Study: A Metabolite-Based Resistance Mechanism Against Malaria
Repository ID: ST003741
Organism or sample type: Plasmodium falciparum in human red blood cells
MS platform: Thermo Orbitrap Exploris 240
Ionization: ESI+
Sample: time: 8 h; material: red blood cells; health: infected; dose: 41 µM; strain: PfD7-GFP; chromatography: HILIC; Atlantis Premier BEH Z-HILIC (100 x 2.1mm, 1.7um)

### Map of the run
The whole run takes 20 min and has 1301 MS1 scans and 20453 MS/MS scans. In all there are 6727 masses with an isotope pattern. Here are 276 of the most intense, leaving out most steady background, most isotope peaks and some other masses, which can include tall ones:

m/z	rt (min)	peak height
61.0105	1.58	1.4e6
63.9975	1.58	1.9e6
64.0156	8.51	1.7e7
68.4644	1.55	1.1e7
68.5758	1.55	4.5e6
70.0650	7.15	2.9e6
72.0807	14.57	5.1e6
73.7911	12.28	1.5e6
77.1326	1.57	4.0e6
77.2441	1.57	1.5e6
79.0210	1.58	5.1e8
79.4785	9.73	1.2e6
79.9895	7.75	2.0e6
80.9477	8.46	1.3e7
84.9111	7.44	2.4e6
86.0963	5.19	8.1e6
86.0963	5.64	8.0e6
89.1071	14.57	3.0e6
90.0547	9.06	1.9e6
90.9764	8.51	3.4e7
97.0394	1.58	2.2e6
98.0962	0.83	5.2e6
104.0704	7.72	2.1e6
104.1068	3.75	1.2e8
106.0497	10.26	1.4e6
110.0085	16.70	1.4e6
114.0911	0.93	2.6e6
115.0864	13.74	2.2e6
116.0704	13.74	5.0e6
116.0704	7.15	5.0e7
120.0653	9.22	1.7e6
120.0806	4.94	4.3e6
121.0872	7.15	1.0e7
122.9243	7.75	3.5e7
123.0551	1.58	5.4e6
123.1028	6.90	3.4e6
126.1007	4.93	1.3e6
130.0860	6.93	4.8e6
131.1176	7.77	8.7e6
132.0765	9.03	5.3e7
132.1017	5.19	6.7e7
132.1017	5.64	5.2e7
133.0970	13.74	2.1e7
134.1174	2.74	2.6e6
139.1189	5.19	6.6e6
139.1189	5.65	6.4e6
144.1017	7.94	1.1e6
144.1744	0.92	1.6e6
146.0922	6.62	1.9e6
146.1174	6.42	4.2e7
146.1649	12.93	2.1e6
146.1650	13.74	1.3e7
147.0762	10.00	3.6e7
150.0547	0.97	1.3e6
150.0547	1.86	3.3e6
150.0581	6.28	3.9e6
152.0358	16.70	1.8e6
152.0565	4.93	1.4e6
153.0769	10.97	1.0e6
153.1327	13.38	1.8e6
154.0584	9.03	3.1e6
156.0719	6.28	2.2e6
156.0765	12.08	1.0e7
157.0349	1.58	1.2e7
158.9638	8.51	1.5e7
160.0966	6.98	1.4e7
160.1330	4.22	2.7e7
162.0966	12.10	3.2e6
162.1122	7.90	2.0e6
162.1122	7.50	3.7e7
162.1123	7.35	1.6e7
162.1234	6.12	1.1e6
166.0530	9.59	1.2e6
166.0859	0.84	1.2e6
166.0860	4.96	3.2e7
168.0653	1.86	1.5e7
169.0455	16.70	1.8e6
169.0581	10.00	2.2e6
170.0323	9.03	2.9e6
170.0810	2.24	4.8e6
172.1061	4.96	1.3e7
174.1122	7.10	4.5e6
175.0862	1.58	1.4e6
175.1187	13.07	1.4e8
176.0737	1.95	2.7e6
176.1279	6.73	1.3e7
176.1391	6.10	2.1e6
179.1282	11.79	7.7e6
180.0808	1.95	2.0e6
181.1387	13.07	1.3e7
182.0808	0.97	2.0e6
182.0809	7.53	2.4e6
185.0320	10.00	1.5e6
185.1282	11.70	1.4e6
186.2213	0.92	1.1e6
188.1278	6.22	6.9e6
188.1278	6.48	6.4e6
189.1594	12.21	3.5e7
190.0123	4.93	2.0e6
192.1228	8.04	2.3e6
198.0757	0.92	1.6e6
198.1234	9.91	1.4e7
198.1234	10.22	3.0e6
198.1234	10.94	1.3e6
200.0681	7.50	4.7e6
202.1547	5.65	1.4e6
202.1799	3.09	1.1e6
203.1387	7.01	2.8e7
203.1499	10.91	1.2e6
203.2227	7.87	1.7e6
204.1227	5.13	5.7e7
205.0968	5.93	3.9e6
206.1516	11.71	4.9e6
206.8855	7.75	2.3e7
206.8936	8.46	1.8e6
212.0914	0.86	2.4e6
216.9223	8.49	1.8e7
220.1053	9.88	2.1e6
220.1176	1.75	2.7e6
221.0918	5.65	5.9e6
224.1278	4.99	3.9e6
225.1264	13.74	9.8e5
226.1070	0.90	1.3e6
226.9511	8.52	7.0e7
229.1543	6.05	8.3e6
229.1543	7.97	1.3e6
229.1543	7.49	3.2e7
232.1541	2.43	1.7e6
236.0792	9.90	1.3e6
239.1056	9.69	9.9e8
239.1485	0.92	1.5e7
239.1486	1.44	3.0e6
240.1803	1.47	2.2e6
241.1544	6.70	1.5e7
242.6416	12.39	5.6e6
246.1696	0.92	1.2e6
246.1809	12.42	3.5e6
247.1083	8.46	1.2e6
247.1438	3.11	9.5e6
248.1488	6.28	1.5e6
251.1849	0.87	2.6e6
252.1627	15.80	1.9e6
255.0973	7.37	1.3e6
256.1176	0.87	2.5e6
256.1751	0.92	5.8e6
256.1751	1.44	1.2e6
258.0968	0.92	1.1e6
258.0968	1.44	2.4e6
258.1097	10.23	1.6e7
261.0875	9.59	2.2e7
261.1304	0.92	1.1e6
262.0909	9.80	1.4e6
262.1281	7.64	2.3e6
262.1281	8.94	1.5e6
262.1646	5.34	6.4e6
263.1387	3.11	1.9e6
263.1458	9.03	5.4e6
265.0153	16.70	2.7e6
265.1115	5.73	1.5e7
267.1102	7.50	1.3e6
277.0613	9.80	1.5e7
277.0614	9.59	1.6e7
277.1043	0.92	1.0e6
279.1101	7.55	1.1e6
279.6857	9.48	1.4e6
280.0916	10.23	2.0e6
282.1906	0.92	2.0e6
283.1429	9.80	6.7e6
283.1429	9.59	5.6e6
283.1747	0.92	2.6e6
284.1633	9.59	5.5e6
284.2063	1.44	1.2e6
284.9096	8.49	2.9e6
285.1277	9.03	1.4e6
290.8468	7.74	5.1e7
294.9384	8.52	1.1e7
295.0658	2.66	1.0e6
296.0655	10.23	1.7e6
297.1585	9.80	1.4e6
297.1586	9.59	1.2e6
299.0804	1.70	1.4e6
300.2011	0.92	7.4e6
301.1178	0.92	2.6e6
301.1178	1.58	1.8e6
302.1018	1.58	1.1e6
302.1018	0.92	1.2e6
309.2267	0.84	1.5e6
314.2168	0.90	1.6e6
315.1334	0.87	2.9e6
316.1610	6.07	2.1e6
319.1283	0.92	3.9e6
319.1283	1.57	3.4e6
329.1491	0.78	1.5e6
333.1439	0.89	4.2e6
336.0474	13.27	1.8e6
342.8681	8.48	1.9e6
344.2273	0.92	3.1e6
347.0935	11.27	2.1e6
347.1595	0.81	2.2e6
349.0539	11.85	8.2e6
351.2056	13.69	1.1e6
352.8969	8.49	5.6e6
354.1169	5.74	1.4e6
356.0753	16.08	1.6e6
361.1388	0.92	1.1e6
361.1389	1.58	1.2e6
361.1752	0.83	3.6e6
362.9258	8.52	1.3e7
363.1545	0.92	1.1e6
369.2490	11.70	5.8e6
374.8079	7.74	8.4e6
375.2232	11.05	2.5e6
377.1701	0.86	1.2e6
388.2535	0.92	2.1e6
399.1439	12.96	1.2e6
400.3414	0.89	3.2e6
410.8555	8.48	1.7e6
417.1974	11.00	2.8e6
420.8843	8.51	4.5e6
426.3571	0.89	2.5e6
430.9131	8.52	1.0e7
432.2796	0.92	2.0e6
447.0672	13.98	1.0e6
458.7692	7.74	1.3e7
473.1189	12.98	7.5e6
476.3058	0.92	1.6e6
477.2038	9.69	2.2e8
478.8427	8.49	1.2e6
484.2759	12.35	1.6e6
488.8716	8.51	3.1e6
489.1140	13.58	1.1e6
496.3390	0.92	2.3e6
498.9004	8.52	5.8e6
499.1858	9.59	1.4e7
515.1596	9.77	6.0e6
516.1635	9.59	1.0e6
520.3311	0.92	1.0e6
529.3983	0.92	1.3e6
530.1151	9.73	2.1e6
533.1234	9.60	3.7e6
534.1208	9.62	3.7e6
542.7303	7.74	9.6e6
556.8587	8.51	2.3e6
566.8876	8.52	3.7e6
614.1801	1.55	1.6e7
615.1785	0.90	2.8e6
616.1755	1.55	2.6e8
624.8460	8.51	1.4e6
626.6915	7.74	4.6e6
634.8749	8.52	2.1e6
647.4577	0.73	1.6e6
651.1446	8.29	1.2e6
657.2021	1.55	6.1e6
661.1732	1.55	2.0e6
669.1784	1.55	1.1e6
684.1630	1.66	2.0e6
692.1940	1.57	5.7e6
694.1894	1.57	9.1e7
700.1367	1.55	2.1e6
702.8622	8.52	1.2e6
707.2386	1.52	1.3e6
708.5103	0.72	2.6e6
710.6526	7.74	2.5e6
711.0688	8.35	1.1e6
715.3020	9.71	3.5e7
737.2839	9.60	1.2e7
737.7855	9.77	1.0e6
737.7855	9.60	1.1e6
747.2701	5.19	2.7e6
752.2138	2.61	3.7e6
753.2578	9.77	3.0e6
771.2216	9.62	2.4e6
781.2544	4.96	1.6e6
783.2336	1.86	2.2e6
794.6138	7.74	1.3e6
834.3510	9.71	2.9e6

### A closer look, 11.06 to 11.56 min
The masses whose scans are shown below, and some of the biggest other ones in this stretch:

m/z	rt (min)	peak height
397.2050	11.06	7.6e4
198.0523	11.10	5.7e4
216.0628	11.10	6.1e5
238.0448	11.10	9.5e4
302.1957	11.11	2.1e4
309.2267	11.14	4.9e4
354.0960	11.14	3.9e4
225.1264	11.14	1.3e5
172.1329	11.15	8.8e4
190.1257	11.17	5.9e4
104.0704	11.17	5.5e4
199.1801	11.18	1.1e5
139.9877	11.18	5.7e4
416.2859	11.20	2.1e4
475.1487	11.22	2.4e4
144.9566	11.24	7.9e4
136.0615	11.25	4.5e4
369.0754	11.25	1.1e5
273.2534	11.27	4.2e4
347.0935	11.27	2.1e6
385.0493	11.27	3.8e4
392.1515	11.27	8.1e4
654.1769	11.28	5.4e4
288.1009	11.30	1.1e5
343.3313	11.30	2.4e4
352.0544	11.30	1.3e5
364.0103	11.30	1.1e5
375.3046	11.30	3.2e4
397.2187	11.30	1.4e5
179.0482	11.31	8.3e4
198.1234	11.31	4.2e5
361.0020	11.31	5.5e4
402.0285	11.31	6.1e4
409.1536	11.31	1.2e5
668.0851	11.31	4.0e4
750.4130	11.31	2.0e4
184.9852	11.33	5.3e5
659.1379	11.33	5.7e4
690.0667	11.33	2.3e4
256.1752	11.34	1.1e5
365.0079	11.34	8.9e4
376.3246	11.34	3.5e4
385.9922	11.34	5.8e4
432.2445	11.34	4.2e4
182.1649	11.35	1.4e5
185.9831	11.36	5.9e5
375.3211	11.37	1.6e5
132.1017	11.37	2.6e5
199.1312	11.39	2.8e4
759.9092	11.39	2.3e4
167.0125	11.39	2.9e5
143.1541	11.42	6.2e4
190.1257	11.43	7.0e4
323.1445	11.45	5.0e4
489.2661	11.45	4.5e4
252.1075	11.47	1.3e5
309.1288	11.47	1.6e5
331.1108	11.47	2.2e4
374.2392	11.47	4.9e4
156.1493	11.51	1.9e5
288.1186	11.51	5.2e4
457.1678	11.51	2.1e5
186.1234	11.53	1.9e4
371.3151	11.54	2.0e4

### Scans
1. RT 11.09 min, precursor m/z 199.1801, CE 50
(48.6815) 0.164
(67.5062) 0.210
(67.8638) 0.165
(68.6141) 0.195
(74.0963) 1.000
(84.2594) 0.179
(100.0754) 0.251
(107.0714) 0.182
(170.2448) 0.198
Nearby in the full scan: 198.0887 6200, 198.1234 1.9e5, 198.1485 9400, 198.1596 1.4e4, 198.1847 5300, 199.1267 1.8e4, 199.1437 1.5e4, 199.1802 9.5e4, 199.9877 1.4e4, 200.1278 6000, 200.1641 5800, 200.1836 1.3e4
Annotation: C11H23N2O+; most likely C11H22N2O as [M+H]+. No structure assigned. Some main peaks are unassigned, so the spectrum may be mixed.

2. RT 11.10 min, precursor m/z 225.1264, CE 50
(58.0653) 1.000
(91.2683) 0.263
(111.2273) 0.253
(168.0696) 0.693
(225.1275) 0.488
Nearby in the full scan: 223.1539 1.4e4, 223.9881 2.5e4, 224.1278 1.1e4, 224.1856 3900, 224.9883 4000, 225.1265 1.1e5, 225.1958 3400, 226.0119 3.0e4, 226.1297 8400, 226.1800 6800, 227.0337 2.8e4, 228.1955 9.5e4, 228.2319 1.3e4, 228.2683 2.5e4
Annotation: The ion is C8H21N2O3S+. Class: Organic sulfonic acids and derivatives.

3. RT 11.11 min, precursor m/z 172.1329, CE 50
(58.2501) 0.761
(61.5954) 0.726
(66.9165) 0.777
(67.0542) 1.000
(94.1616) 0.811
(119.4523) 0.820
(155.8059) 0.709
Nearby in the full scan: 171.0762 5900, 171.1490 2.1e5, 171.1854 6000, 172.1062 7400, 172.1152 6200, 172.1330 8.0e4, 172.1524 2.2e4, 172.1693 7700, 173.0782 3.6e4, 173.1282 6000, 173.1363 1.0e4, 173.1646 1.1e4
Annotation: The ion is C9H18NO2+. Some main peaks are unassigned, so the spectrum may be mixed.

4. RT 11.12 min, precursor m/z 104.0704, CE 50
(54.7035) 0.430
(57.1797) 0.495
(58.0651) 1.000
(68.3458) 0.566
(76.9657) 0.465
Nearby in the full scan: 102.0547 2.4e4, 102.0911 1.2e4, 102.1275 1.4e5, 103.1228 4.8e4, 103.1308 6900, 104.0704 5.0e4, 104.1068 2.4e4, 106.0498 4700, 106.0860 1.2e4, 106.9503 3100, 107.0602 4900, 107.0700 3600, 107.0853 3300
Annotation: The ion is C4H10NO2+. This scan alone may not settle the call.

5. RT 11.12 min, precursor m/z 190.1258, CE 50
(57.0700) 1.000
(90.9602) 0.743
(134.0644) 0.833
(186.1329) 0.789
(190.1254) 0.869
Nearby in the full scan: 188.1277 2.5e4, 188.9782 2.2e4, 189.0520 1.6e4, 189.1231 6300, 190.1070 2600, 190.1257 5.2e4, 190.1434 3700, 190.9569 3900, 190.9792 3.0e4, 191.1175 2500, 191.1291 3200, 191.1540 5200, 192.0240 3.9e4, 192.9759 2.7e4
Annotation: The ion is C9H20NOS+.

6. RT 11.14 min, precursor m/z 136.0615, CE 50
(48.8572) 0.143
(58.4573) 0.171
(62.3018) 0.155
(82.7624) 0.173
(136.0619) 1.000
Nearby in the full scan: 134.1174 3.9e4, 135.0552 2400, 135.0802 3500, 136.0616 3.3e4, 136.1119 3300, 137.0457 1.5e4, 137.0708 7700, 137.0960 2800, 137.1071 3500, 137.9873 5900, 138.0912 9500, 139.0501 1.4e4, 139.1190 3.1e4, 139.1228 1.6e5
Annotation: The ion is C5H6N5+. This scan alone may not settle the call.

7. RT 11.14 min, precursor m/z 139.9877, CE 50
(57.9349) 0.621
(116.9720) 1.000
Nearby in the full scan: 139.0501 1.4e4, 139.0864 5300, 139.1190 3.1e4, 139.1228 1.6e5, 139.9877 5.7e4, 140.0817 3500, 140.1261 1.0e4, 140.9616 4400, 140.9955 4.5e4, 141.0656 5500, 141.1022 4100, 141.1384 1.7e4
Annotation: Likely inorganic or metal-containing ion. This scan alone may not settle the call.

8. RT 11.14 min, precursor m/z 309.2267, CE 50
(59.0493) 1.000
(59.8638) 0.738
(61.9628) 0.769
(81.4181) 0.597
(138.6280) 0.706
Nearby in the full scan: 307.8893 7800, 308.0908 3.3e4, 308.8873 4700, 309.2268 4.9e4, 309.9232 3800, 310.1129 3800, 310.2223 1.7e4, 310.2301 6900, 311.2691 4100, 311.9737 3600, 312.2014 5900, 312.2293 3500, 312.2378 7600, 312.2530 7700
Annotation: Tentative composition C15H33O6+. This scan alone may not settle the call. Some main peaks are unassigned, so the spectrum may be mixed.

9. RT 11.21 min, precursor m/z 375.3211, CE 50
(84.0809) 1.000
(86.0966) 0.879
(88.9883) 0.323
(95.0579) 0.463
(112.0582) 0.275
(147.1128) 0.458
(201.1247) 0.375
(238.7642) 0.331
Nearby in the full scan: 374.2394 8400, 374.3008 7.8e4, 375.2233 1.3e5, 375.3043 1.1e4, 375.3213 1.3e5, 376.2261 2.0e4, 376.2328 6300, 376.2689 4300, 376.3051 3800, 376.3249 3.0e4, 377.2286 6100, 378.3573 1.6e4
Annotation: Tentative composition C20H43N2O4+. This scan alone may not settle the call. The spectrum may be mixed.

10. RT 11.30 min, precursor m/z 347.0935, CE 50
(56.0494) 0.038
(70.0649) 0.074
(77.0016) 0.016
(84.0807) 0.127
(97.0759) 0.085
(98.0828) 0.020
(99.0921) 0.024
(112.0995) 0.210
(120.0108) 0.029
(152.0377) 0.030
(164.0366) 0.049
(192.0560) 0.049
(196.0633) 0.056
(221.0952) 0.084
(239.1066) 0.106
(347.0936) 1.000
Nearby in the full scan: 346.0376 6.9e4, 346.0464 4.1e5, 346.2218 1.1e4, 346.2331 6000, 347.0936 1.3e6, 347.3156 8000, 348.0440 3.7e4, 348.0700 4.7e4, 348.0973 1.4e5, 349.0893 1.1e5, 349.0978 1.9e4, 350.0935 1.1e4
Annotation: C10H23N2O7S2+; most likely C10H22N2O7S2 as [M+H]+. No structure assigned. Class: Diazinanes.
Chance of each structure for C10H22N2O7S2 [M+H]+:
  O=S(=O)(O)CCOCCN1CCN(CCS(=O)(=O)O)CC1 (in silico), p=0.21
  O=S(=O)(O)CCOS(=O)(=O)CCN1CCN(CCO)CC1, p=0.05
  none of these, p=0.74

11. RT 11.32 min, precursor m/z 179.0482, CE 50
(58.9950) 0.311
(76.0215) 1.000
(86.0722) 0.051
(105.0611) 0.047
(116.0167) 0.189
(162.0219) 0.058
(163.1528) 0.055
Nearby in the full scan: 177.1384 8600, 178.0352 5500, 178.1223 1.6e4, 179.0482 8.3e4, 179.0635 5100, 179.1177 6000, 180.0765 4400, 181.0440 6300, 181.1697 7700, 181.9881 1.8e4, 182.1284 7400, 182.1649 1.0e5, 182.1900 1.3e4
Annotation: The ion is C5H11N2O3S+. Class: Carboxylic acids and derivatives.

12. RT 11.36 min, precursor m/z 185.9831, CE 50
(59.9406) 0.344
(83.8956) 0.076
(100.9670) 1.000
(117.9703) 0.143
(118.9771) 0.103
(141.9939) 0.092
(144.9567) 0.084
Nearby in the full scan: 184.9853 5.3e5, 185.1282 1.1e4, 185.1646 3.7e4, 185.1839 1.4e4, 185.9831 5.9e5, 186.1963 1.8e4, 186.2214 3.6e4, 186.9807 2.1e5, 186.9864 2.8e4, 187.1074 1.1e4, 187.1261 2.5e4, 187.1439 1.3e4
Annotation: Likely inorganic or metal-containing ion.

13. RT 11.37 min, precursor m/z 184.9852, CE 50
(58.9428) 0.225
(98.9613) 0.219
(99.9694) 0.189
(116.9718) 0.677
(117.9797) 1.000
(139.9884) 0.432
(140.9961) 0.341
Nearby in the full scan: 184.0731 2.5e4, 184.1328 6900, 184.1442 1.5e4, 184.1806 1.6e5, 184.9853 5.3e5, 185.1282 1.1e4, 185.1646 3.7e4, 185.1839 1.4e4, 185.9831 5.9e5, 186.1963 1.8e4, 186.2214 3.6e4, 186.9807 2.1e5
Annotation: Likely inorganic or metal-containing ion.

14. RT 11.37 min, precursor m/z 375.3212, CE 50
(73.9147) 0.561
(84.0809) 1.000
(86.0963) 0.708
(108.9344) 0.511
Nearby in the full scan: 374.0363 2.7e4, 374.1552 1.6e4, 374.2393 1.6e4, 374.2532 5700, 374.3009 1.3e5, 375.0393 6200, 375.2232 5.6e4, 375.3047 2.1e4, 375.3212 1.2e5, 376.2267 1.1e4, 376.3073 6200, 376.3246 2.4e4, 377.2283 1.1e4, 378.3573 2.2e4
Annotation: Tentative composition C20H43N2O4+.

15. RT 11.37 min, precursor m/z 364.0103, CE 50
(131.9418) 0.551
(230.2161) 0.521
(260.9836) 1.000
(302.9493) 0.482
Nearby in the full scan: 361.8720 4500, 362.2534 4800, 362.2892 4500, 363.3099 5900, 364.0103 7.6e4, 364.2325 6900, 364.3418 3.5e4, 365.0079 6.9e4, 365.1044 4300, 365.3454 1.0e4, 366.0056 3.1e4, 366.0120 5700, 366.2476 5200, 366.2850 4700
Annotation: Likely inorganic or metal-containing ion.

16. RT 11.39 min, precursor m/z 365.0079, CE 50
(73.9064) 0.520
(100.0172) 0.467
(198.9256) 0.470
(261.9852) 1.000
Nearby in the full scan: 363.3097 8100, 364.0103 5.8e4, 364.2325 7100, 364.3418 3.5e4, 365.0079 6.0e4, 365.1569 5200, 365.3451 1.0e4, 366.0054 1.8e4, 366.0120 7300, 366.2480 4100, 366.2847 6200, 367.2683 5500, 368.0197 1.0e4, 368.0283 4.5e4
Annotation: Likely inorganic or metal-containing ion.

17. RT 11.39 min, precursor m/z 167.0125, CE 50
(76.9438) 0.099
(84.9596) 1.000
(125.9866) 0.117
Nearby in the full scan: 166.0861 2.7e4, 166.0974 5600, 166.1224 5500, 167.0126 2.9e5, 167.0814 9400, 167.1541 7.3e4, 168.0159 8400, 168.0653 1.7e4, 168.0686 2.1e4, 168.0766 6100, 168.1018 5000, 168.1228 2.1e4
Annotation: Probably not a sample metabolite as such: calcium adduct ion, CaC5H7N2O2+. This scan alone may not settle the call.

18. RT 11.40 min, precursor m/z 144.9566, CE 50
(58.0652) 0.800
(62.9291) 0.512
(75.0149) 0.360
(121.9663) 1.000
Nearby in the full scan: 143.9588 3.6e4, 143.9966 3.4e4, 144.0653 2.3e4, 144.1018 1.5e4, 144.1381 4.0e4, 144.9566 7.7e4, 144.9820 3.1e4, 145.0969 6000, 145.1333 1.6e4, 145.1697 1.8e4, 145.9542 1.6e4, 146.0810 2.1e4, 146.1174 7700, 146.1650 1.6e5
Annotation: Likely inorganic or metal-containing ion. This scan alone may not settle the call. The spectrum may be mixed.

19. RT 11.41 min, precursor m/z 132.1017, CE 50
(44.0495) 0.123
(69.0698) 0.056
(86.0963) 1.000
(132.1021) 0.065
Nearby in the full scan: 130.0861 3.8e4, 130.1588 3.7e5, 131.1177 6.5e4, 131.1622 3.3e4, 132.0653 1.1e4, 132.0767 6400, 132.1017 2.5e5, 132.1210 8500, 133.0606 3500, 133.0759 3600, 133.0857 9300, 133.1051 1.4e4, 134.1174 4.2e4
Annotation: [M+H]+ of C6H13NO2; probably Leucine, CC(C)CC(N)C(=O)O or a near isomer. Class: Carboxylic acids and derivatives.

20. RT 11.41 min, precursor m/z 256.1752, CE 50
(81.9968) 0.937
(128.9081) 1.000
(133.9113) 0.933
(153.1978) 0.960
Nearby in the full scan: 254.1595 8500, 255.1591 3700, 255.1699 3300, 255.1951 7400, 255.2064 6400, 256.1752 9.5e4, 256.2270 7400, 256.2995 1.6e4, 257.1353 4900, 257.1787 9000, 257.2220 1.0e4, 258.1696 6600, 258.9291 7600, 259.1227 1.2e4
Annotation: The ion is C10H26NO6+. Another ion of the same compound would help confirm this. Some main peaks are unassigned, so the spectrum may be mixed.

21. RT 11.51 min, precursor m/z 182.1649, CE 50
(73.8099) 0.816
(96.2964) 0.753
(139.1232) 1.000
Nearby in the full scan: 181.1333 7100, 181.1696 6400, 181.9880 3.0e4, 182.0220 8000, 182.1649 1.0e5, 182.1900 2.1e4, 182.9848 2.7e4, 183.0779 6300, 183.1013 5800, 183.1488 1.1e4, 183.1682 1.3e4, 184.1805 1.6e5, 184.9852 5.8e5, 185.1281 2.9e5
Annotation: The ion is C10H20N3+. This scan alone may not settle the call.

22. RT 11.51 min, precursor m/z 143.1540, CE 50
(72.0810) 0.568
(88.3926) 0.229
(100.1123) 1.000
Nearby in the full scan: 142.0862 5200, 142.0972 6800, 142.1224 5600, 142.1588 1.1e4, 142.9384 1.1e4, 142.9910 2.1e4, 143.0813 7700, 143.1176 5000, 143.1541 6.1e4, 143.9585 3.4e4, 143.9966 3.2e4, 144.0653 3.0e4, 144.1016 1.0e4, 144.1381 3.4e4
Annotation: The ion is C8H19N2+.

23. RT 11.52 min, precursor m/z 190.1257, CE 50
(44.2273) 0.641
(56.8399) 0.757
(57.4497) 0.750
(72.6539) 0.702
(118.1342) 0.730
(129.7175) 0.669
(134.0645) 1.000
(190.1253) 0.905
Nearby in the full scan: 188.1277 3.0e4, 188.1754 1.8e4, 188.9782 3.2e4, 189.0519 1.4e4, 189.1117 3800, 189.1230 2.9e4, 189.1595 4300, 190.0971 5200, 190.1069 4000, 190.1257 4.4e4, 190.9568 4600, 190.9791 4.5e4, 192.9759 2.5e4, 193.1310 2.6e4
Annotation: Tentative composition C9H20NOS+. This scan alone may not settle the call. Some main peaks are unassigned, so the spectrum may be mixed.

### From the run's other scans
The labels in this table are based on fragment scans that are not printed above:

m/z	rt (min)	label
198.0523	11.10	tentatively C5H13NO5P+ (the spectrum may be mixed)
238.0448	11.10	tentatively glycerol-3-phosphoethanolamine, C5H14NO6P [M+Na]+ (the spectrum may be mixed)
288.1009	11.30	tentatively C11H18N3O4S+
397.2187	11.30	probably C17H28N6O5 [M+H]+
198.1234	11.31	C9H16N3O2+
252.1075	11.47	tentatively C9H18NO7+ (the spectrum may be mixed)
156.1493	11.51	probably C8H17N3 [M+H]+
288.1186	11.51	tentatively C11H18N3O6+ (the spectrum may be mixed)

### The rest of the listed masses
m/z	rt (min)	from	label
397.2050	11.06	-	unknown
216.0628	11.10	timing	probably [M+H]+ of the molecule that gives 238.0448 (tentatively glycerol-3-phosphoethanolamine)
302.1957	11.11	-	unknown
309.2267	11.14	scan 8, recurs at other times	tentatively C15H33O6+ (the spectrum may be mixed) (perhaps background, or a peak's tail)
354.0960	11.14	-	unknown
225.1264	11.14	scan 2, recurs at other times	C8H21N2O3S+ (perhaps background, or a peak's tail)
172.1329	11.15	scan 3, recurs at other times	probably C9H18NO2+ (the spectrum may be mixed) (perhaps background, or a peak's tail)
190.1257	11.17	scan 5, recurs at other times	probably C9H20NOS+ (perhaps background, or a peak's tail)
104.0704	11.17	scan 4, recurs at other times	probably C4H10NO2+ (perhaps background, or a peak's tail)
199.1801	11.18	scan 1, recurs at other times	probably C11H22N2O [M+H]+ (the spectrum may be mixed) (perhaps background, or a peak's tail)
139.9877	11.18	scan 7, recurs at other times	probably an inorganic or metal-containing ion (perhaps background, or a peak's tail)
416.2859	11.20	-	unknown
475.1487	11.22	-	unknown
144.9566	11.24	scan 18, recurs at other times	probably an inorganic or metal-containing ion (perhaps background, or a peak's tail)
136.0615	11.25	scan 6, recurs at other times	probably C5H6N5+ (perhaps background, or a peak's tail)
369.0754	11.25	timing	probably [M+Na]+ of the molecule that gives 347.0935 (C10H22N2O7S2)
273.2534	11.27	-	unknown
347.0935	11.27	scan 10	probably C10H22N2O7S2 [M+H]+
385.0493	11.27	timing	probably [M+K]+ of the molecule that gives 347.0935 (C10H22N2O7S2)
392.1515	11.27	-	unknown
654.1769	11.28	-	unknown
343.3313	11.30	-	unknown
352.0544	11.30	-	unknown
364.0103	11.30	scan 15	probably an inorganic or metal-containing ion
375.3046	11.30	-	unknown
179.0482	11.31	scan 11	C5H11N2O3S+
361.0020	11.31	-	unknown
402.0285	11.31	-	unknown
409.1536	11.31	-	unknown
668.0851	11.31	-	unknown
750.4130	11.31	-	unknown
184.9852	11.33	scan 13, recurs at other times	probably an inorganic or metal-containing ion (perhaps background, or a peak's tail)
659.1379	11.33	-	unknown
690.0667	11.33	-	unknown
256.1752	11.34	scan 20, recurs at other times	probably C10H26NO6+ (the spectrum may be mixed) (perhaps background, or a peak's tail)
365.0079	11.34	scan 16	probably an inorganic or metal-containing ion
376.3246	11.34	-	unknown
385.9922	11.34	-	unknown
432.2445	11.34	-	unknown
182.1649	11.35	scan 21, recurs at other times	probably C10H20N3+ (perhaps background, or a peak's tail)
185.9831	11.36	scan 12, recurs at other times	probably an inorganic or metal-containing ion (perhaps background, or a peak's tail)
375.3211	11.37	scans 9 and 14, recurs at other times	tentatively C20H43N2O4+ (the spectrum may be mixed) (perhaps background, or a peak's tail)
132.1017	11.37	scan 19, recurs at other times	likely Leucine or an isomer, C6H13NO2 [M+H]+ (perhaps background, or a peak's tail)
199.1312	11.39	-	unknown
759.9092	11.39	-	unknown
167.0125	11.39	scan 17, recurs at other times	probably a calcium adduct ion (perhaps background, or a peak's tail)
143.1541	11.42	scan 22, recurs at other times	C8H19N2+ (perhaps background, or a peak's tail)
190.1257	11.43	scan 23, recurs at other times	tentatively C9H20NOS+ (the spectrum may be mixed) (perhaps background, or a peak's tail)
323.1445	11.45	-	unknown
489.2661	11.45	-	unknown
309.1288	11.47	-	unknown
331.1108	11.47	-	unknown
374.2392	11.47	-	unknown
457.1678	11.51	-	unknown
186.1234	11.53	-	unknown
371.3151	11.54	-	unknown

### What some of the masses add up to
- At 11.10 min, 2 masses probably come from one molecule, tentatively glycerol-3-phosphoethanolamine (C5H14NO6P): 238.0448 [M+Na]+ and 216.0628 [M+H]+.
- At 11.27 min, 3 masses probably come from one molecule, C10H22N2O7S2: 347.0935 [M+H]+, 369.0754 [M+Na]+ and 385.0493 [M+K]+.